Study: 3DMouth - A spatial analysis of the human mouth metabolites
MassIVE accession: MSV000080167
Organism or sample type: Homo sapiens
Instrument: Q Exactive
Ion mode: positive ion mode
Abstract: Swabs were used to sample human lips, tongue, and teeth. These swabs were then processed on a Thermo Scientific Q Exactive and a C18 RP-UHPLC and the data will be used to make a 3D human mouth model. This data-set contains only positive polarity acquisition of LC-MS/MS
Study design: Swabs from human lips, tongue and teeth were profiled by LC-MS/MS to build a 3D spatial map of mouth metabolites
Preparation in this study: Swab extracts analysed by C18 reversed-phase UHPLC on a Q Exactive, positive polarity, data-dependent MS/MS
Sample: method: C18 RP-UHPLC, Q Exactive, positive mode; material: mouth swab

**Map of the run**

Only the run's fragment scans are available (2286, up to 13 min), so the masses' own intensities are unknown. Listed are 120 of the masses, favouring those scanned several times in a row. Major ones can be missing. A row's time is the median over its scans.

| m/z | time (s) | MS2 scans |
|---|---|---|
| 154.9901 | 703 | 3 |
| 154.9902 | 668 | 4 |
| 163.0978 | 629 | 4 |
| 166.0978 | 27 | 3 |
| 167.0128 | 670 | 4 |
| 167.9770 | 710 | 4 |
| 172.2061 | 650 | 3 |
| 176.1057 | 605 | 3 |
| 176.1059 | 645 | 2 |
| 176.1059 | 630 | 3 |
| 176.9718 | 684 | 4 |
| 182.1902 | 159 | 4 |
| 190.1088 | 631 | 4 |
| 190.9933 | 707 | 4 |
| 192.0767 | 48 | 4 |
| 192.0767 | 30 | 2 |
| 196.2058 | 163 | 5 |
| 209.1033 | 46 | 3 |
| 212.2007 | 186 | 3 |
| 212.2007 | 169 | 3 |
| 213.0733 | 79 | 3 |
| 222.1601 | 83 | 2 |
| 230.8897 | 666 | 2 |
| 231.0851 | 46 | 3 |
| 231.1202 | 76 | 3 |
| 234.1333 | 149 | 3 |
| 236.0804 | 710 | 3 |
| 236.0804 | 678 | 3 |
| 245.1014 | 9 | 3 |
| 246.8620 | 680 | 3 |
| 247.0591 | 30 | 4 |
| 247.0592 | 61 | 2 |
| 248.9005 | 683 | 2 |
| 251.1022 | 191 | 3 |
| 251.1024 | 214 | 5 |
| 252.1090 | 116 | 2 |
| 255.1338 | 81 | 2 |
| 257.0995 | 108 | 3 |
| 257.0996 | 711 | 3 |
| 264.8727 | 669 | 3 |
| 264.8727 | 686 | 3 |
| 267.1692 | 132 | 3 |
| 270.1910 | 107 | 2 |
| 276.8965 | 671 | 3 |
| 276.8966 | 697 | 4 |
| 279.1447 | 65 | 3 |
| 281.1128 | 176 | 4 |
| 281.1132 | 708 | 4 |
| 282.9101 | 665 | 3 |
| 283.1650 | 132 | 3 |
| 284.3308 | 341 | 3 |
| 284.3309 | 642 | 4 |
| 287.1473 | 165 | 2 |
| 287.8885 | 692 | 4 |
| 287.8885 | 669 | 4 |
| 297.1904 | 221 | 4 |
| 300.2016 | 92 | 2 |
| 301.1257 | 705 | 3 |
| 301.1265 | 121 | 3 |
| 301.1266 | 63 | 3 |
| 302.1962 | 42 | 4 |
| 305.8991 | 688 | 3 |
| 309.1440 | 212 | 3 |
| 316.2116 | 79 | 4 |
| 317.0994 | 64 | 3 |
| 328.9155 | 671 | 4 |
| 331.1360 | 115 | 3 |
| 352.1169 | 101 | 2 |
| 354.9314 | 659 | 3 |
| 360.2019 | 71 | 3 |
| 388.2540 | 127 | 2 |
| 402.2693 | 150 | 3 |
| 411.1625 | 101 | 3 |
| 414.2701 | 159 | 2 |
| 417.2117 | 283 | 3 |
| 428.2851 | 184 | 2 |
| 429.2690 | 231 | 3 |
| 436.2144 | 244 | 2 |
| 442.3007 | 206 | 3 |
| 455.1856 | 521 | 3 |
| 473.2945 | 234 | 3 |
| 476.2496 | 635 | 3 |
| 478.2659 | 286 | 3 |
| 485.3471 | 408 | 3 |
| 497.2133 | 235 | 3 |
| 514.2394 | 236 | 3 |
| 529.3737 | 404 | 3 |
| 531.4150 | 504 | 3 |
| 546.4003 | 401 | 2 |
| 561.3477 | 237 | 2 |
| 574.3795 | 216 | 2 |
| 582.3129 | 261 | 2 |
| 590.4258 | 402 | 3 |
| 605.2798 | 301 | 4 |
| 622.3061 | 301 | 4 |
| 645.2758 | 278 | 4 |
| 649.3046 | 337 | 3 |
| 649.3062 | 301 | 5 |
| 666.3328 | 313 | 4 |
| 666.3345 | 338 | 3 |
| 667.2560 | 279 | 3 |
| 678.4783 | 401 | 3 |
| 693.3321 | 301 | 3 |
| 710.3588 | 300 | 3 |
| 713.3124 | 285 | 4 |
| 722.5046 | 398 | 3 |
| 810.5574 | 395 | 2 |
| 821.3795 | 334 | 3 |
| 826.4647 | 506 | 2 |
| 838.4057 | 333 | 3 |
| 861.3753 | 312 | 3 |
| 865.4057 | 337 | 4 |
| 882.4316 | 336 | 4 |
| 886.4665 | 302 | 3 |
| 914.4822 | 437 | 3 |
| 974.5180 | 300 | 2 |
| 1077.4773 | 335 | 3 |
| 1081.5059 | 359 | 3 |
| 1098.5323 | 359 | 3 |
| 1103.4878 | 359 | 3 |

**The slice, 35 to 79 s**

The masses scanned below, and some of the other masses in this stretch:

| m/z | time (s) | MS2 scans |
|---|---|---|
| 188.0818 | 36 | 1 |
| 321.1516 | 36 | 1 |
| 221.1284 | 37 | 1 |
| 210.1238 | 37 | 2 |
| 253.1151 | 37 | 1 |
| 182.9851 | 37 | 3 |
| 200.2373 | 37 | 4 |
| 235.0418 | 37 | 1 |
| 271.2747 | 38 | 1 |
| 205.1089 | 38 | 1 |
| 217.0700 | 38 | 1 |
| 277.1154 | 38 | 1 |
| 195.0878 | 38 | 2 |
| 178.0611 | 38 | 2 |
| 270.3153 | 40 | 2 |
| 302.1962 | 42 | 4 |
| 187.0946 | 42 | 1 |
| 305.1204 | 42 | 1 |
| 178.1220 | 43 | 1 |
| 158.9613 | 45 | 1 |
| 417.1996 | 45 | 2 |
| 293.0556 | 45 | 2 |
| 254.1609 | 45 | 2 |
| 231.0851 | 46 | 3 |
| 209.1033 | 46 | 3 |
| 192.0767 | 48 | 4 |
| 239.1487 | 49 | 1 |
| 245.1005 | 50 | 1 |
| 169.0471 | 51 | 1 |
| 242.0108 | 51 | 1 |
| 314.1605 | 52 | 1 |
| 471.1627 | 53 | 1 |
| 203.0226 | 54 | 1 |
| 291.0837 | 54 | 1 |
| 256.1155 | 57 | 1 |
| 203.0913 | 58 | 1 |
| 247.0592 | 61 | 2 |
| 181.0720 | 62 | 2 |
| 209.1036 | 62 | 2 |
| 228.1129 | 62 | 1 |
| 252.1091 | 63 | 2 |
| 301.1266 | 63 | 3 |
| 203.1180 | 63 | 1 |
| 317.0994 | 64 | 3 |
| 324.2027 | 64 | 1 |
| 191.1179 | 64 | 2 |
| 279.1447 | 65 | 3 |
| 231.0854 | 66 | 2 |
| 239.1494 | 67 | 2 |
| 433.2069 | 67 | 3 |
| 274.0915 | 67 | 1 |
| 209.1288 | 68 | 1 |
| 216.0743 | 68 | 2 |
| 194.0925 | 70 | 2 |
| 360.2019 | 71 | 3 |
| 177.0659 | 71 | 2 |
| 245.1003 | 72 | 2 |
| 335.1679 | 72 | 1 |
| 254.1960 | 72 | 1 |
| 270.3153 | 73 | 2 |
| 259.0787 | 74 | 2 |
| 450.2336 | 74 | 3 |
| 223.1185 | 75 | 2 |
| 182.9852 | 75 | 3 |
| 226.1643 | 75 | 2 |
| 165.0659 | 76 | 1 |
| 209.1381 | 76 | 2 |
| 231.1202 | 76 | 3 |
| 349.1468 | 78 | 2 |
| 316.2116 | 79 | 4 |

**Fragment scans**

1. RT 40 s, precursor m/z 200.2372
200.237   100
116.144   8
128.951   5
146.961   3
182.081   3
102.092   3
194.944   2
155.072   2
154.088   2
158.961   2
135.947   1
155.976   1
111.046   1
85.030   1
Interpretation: Composition C13H30N+; not identified further.

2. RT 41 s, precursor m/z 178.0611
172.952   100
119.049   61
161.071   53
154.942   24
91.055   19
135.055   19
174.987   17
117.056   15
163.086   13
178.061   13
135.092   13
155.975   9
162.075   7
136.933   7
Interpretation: Composition C8H8N3O2+; not identified further.

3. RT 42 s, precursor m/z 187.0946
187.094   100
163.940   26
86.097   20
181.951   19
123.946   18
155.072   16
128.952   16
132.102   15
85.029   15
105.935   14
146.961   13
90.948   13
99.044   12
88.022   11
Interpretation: Likely inorganic or metal-containing ion. (p = 0.80)

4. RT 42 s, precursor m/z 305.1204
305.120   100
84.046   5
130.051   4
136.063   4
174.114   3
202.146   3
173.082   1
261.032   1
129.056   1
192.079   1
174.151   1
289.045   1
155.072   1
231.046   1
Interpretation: By mass alone: 174.151 C9H20NO2+, 84.046 C4H6NO+. Possible markers: 84.046 (glutamate or glutamine fragment). No confident formula. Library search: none.

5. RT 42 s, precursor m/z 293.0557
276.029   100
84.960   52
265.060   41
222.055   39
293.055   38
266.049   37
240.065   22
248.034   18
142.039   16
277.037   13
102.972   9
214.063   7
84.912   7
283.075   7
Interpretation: Likely iron adduct ion: FeC10H18N2O3Na+. (p = 0.80)

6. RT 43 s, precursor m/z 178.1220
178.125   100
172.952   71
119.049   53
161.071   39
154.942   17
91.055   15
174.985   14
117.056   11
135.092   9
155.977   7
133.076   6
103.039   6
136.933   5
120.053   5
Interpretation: Losses from the precursor: C3H9N to 119.049. By mass alone: 91.055 C7H7+. Possible markers: 91.055 (benzyl or tropylium). No confident formula. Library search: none.

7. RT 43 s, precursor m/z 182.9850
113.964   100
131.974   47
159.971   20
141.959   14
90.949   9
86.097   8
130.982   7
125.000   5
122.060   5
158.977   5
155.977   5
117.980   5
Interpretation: Likely inorganic or metal-containing ion. (p = 0.80)

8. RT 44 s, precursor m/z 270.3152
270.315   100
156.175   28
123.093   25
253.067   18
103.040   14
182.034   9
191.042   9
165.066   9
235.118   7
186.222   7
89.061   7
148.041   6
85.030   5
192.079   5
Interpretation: Ion formula probably C18H40N+.

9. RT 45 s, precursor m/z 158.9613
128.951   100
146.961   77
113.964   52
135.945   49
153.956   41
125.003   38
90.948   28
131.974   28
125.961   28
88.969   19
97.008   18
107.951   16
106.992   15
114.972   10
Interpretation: Likely salt cluster ion. (p = 0.80)

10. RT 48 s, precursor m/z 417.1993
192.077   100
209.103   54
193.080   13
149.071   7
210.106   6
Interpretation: Ion formula probably C18H25N8O4+. Another ion of the same compound would help confirm this. (p = 0.74).
Annotated peaks:
m/z 149.071 C8H9N2O+
m/z 192.077 C9H10N3O2+
m/z 209.103 C9H13N4O2+

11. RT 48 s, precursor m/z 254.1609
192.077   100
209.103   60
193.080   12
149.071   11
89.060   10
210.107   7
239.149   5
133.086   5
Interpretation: Losses from the precursor: C2H7N to 209.103. By mass alone: 89.060 C4H9O2+. No confident formula. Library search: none.

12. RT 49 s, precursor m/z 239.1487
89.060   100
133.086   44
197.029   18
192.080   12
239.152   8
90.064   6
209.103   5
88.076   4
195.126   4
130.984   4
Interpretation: [M+H]+ of C10H22O6; a weak lead is pentaethylene glycol, OCCOCCOCCOCCOCCO or something close to it. (p = 0.62).
Annotated peaks:
m/z 89.060 C4H9O2+
m/z 209.103 C8H17O6+ (C2H6 lost)
m/z 239.152 precursor
Possible structures for C10H22O6 [M+H]+ (probability):
pentaethylene glycol, OCCOCCOCCOCCOCCO: 0.43
something else: 0.57

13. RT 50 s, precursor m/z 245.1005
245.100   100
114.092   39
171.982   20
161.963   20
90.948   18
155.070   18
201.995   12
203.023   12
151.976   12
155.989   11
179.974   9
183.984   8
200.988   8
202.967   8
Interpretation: Ion formula probably C10H14N4NaO2+. This scan alone may not settle the call.

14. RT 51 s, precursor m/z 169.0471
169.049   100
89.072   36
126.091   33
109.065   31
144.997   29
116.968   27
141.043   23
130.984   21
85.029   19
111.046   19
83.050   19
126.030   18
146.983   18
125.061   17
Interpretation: Possibly a dimer of the ion at 85.029. By mass alone: 85.029 C4H5O2+. No confident formula. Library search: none.

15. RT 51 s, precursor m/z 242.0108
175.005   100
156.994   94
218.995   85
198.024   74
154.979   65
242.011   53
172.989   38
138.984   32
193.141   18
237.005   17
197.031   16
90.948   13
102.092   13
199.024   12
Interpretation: Likely iron adduct ion: FeC8H12NO4+. (p = 0.91)

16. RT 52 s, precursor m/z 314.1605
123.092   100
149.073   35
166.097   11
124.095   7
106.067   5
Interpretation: Ion formula probably C16H20N5O2+. This scan alone may not settle the call. (p = 0.77).
Annotated peaks:
m/z 106.067 C7H8N+
m/z 123.092 C7H11N2+
m/z 149.073 C8H9N2O+
m/z 166.097 C8H12N3O+

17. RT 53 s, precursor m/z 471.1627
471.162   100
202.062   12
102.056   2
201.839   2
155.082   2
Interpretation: [M+K]+ of C20H32O10; best candidate, uncertain: 1,4,7,14,17,20-hexaoxacyclohexacosane-8,13,21,26-tetrone, O=C1CCCCC(=O)OCCOCCOC(=O)CCCCC(=O)OCCOCCO1. (p = 0.59) Likely class: Carboxylic acids and derivatives. Another ion of the same compound would help confirm this.

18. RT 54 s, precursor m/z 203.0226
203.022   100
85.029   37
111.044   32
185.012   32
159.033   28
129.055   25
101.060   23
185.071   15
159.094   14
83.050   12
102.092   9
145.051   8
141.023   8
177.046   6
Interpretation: Losses from the precursor: H2O to 185.012, CO2 to 159.033. By mass alone: 85.029 C4H5O2+. Tentative formulas, best first: C5H7N4O3S+, score 0.28. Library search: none.

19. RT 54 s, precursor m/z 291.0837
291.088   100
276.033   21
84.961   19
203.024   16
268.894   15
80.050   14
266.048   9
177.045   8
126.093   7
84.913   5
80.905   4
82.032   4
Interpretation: By mass alone: 126.093 C7H12NO+, 80.050 C5H6N+. No confident formula. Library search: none.

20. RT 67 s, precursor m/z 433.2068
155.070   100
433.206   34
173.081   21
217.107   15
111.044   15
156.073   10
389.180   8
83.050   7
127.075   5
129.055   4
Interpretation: [M+H]+ of C20H32O10; best candidate, uncertain: 1,4,7,14,17,20-hexaoxacyclohexacosane-8,13,21,26-tetrone, O=C1CCCCC(=O)OCCOCCOC(=O)CCCCC(=O)OCCOCCO1. (p = 0.67). Likely class: Carboxylic acids and derivatives.
Annotated peaks:
m/z 83.050 C5H7O+
m/z 111.044 C6H7O2+
m/z 127.075 C7H11O2+
m/z 129.055 C6H9O3+
m/z 173.081 C8H13O4+
m/z 217.107 C10H17O5+
m/z 389.180 C18H29O9+ (C2H4O lost)
m/z 433.206 precursor
Possible structures for C20H32O10 [M+H]+ (probability):
1,4,7,14,17,20-hexaoxacyclohexacosane-8,13,21,26-tetrone, O=C1CCCCC(=O)OCCOCCOC(=O)CCCCC(=O)OCCOCCO1: 0.67
something else: 0.33

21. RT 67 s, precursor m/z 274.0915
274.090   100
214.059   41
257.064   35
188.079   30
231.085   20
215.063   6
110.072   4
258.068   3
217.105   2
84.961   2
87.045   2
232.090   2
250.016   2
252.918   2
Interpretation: Ion C10H13N5NaO3+, likely [M+Na]+ of C10H13N5O3; structure open. Another ion of the same compound would help confirm this. (p = 0.79).
Annotated peaks:
m/z 87.045 C4H7O2+
m/z 110.072 C5H8N3+
m/z 214.059 C9H9N3NaO2+ (CH4N2O lost)
m/z 231.085 C9H12N4NaO2+ (HNCO lost)
m/z 257.064 C10H10N4NaO3+ (NH3 lost)
m/z 274.090 precursor

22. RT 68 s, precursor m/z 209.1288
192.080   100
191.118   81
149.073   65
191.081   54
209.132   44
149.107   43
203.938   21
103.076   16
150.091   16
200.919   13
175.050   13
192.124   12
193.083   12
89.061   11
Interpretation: Ion formula probably C11H17N2O2+. (p = 0.59).
Annotated peaks:
m/z 103.076 C5H11O2+
m/z 149.073 C8H9N2O+ (C3H8O lost)
m/z 149.107 C9H13N2+ (C2H4O2 lost)
m/z 150.091 C9H12NO+ (C2H5NO lost)
m/z 191.118 C11H15N2O+ (H2O lost)

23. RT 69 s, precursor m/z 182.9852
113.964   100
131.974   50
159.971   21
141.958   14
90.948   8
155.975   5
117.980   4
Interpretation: Likely inorganic or metal-containing ion. (p = 0.80)

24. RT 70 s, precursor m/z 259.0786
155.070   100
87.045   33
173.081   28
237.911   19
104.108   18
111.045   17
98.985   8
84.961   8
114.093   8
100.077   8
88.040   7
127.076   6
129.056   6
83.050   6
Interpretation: By mass alone: 87.045 C4H7O2+. No confident formula. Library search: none.

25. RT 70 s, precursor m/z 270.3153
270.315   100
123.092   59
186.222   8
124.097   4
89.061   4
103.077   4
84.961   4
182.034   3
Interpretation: Ion formula probably C18H40N+. This scan alone may not settle the call.

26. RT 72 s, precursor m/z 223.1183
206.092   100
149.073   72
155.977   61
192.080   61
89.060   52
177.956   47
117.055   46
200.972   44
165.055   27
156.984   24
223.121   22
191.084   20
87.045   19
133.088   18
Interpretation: Ion formula probably C9H19O6+. This scan alone may not settle the call. Much of the strong signal is not assigned to this ion.

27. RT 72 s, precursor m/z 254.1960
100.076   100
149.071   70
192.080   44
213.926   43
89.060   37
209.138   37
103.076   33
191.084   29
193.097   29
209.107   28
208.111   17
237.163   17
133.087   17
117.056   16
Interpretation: Ion formula probably C11H28NO5+. Much of the strong signal is not assigned to this ion.

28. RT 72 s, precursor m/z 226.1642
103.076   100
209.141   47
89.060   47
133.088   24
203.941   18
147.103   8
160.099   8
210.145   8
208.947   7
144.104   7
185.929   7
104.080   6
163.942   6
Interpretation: [M+NH4]+ of C9H20O5, probably COCCOCCOCCOCCO. (p = 0.81).
Annotated peaks:
m/z 89.060 C4H9O2+
m/z 103.076 C5H11O2+ from *CCOCCOC
m/z 147.103 C7H15O3+ from *CCOCCOCCOC
Possible structures for C9H20O5 [M+NH4]+ (probability):
COCCOCCOCCOCCO: 0.81
something else: 0.19

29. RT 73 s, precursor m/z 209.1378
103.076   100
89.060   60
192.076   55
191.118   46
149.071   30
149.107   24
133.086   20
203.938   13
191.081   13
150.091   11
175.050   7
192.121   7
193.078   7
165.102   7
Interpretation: Comes out with scan 28, and together they fit one molecule, C9H20O5, as [M+NH4]+ there and [M+H]+ here. [M+H]+ of C9H20O5, probably COCCOCCOCCOCCO.

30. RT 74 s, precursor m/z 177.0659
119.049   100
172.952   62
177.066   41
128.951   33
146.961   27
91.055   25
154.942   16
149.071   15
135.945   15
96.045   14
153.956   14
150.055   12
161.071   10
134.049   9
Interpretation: Ion C9H9N2O2+, likely [M+H]+ of C9H8N2O2; structure open.

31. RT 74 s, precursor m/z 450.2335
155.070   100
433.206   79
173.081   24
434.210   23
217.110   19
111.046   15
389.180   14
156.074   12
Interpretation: [M+NH4]+ of C20H32O10, probably 1,4,7,14,17,20-hexaoxacyclohexacosane-8,13,21,26-tetrone, O=C1CCCCC(=O)OCCOCCOC(=O)CCCCC(=O)OCCOCCO1. (p = 0.74).
Annotated peaks:
m/z 111.046 C6H7O2+
m/z 173.081 C8H13O4+
m/z 389.180 C18H29O9+ (C2H7NO lost)
m/z 433.206 C20H33O10+ (NH3 lost)
Possible structures for C20H32O10 [M+NH4]+ (probability):
1,4,7,14,17,20-hexaoxacyclohexacosane-8,13,21,26-tetrone, O=C1CCCCC(=O)OCCOCCOC(=O)CCCCC(=O)OCCOCCO1: 0.74
something else: 0.26

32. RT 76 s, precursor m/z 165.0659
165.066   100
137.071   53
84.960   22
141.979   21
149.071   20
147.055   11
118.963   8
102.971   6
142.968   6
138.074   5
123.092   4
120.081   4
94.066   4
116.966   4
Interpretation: Ion formula probably C8H9N2O2+.

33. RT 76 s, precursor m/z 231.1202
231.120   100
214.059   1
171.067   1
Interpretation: Elutes with scan 28, and together they fit one molecule, C9H20O5, as [M+NH4]+ there and [M+Na]+ here. That would make the ion C9H20NaO5+.

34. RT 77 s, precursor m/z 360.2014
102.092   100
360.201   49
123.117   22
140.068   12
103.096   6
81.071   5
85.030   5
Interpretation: Ion C17H30NO7+, likely [M+H]+ of C17H29NO7; structure open. This scan alone may not settle the call. (p = 0.84).
Annotated peaks:
m/z 81.071 C6H9+
m/z 85.030 C4H5O2+
m/z 102.092 C5H12NO+
m/z 123.117 C9H15+
m/z 360.201 precursor
Possible structures for C17H29NO7 [M+H]+ (probability):
CC1(C)CC(OC(=O)CC(CC(=O)O)C(=O)O)CC(C)(C)N1CCO (in silico): 0.11
something else: 0.89

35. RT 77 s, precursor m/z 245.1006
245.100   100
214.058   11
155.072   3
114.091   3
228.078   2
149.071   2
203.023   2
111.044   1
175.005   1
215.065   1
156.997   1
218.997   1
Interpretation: Ion formula probably C10H14N4NaO2+. (p = 0.55).
Annotated peaks:
m/z 111.044 C6H7O2+
m/z 114.091 C6H12NO+
m/z 149.071 C8H9N2O+ (C2H5N2NaO lost)
m/z 214.058 C9H9N3NaO2+ (CH5N lost)
m/z 245.100 precursor

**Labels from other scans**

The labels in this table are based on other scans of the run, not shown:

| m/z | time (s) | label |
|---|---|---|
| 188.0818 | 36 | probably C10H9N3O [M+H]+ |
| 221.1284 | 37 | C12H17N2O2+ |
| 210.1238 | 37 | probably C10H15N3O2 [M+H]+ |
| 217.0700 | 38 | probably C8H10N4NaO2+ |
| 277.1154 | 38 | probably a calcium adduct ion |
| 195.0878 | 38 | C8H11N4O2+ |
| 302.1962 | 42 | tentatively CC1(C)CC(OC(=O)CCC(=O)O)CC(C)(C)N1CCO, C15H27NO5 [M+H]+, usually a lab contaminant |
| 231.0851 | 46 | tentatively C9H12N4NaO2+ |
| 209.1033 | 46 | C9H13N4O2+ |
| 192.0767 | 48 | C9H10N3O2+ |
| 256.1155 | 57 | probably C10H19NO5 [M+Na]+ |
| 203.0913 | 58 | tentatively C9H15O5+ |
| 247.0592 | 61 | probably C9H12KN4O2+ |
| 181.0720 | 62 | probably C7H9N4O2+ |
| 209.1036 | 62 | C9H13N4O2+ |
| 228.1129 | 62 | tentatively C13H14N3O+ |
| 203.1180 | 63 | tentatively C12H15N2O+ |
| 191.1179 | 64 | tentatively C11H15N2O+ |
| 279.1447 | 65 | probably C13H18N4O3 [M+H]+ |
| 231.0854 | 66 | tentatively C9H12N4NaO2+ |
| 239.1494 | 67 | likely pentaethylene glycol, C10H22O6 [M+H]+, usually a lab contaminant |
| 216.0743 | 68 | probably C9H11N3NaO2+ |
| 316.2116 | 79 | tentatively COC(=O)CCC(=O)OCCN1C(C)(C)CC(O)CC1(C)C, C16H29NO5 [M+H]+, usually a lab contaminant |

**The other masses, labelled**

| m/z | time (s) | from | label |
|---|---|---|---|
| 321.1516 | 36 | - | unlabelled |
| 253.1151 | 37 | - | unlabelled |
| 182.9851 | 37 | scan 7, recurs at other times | probably an inorganic or metal-containing ion (perhaps background, or a peak's tail) |
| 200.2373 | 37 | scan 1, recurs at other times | probably C13H30N+ (perhaps background, or a peak's tail) |
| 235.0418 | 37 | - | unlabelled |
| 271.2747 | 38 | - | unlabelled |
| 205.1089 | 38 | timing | probably [M+NH4]+ of the molecule that gives 188.0818 (C10H9N3O) |
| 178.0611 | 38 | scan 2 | probably C8H8N3O2+ |
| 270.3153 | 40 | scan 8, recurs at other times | tentatively C18H40N+ (perhaps background, or a peak's tail) |
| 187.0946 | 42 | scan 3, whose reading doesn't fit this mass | unlabelled |
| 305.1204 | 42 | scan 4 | unlabelled |
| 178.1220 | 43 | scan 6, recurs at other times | unlabelled (perhaps background, or a peak's tail) |
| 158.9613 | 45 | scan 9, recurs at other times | probably a salt cluster ion (perhaps background, or a peak's tail) |
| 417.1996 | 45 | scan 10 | tentatively C18H25N8O4+ |
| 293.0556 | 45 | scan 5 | probably an iron adduct ion |
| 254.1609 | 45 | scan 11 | unlabelled |
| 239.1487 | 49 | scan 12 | tentatively pentaethylene glycol or an isomer, C10H22O6 [M+H]+, usually a lab contaminant |
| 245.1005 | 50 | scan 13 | tentatively C10H14N4NaO2+ |
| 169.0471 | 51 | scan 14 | unlabelled |
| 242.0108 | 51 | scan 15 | probably an iron adduct ion |
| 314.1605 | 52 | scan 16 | tentatively C16H20N5O2+ |
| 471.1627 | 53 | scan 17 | tentatively 1,4,7,14,17,20-hexaoxacyclohexacosane-8,13,21,26-tetrone, C20H32O10 [M+K]+, usually a lab contaminant |
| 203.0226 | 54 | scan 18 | unlabelled |
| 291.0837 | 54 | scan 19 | unlabelled |
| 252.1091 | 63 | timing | probably [M+H]+ of the molecule that gives 274.0915 (C10H13N5O3) |
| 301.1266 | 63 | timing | probably [M+Na]+ of the molecule that gives 279.1447 (C13H18N4O3) |
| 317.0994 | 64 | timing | probably [M+K]+ of the molecule that gives 279.1447 (C13H18N4O3) |
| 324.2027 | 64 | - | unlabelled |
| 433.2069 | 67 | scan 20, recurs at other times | tentatively 1,4,7,14,17,20-hexaoxacyclohexacosane-8,13,21,26-tetrone, C20H32O10 [M+H]+, usually a lab contaminant (perhaps background, or a peak's tail) |
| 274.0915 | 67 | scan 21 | probably C10H13N5O3 [M+Na]+ |
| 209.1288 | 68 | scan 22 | tentatively C11H17N2O2+ |
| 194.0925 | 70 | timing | probably [M+NH4]+ of the molecule that gives 177.0659 (C9H8N2O2) |
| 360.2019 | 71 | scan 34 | probably C17H29NO7 [M+H]+ |
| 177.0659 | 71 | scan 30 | probably C9H8N2O2 [M+H]+ |
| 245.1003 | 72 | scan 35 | tentatively C10H14N4NaO2+ |
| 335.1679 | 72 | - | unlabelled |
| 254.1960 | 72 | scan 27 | tentatively C11H28NO5+ (the spectrum may be mixed) |
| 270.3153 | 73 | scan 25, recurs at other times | tentatively C18H40N+ (perhaps background, or a peak's tail) |
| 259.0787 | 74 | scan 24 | unlabelled |
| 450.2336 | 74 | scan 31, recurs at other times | likely 1,4,7,14,17,20-hexaoxacyclohexacosane-8,13,21,26-tetrone, C20H32O10 [M+NH4]+, usually a lab contaminant (perhaps background, or a peak's tail) |
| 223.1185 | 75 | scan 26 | tentatively C9H19O6+ (the spectrum may be mixed) |
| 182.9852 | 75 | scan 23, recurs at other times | probably an inorganic or metal-containing ion (perhaps background, or a peak's tail) |
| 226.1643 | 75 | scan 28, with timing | probably [M+NH4]+ of the molecule that gives 209.1381 (likely COCCOCCOCCOCCO), usually a lab contaminant |
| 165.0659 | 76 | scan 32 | tentatively C8H9N2O2+ |
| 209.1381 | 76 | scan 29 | likely COCCOCCOCCOCCO, C9H20O5 [M+H]+, usually a lab contaminant |
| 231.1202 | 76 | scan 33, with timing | probably [M+Na]+ of the molecule that gives 209.1381 (likely COCCOCCOCCOCCO), usually a lab contaminant |
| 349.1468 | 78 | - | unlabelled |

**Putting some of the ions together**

- At 36 s, 2 masses probably come from one molecule, C10H9N3O: 188.0818 [M+H]+ and 205.1089 [M+NH4]+.
- At 65 s, 3 masses probably come from one molecule, C13H18N4O3: 279.1447 [M+H]+, 301.1266 [M+Na]+ and 317.0994 [M+K]+.
- At 67 s, 2 masses probably come from one molecule, C10H13N5O3: 274.0915 [M+Na]+ and 252.1091 [M+H]+.
- At 71 s, 2 masses probably come from one molecule, C9H8N2O2: 177.0659 [M+H]+ and 194.0925 [M+NH4]+.
- At 76 s, 3 masses probably come from one molecule, likely COCCOCCOCCOCCO (C9H20O5), usually a lab contaminant: 209.1381 [M+H]+, 231.1202 [M+Na]+ and 226.1643 [M+NH4]+.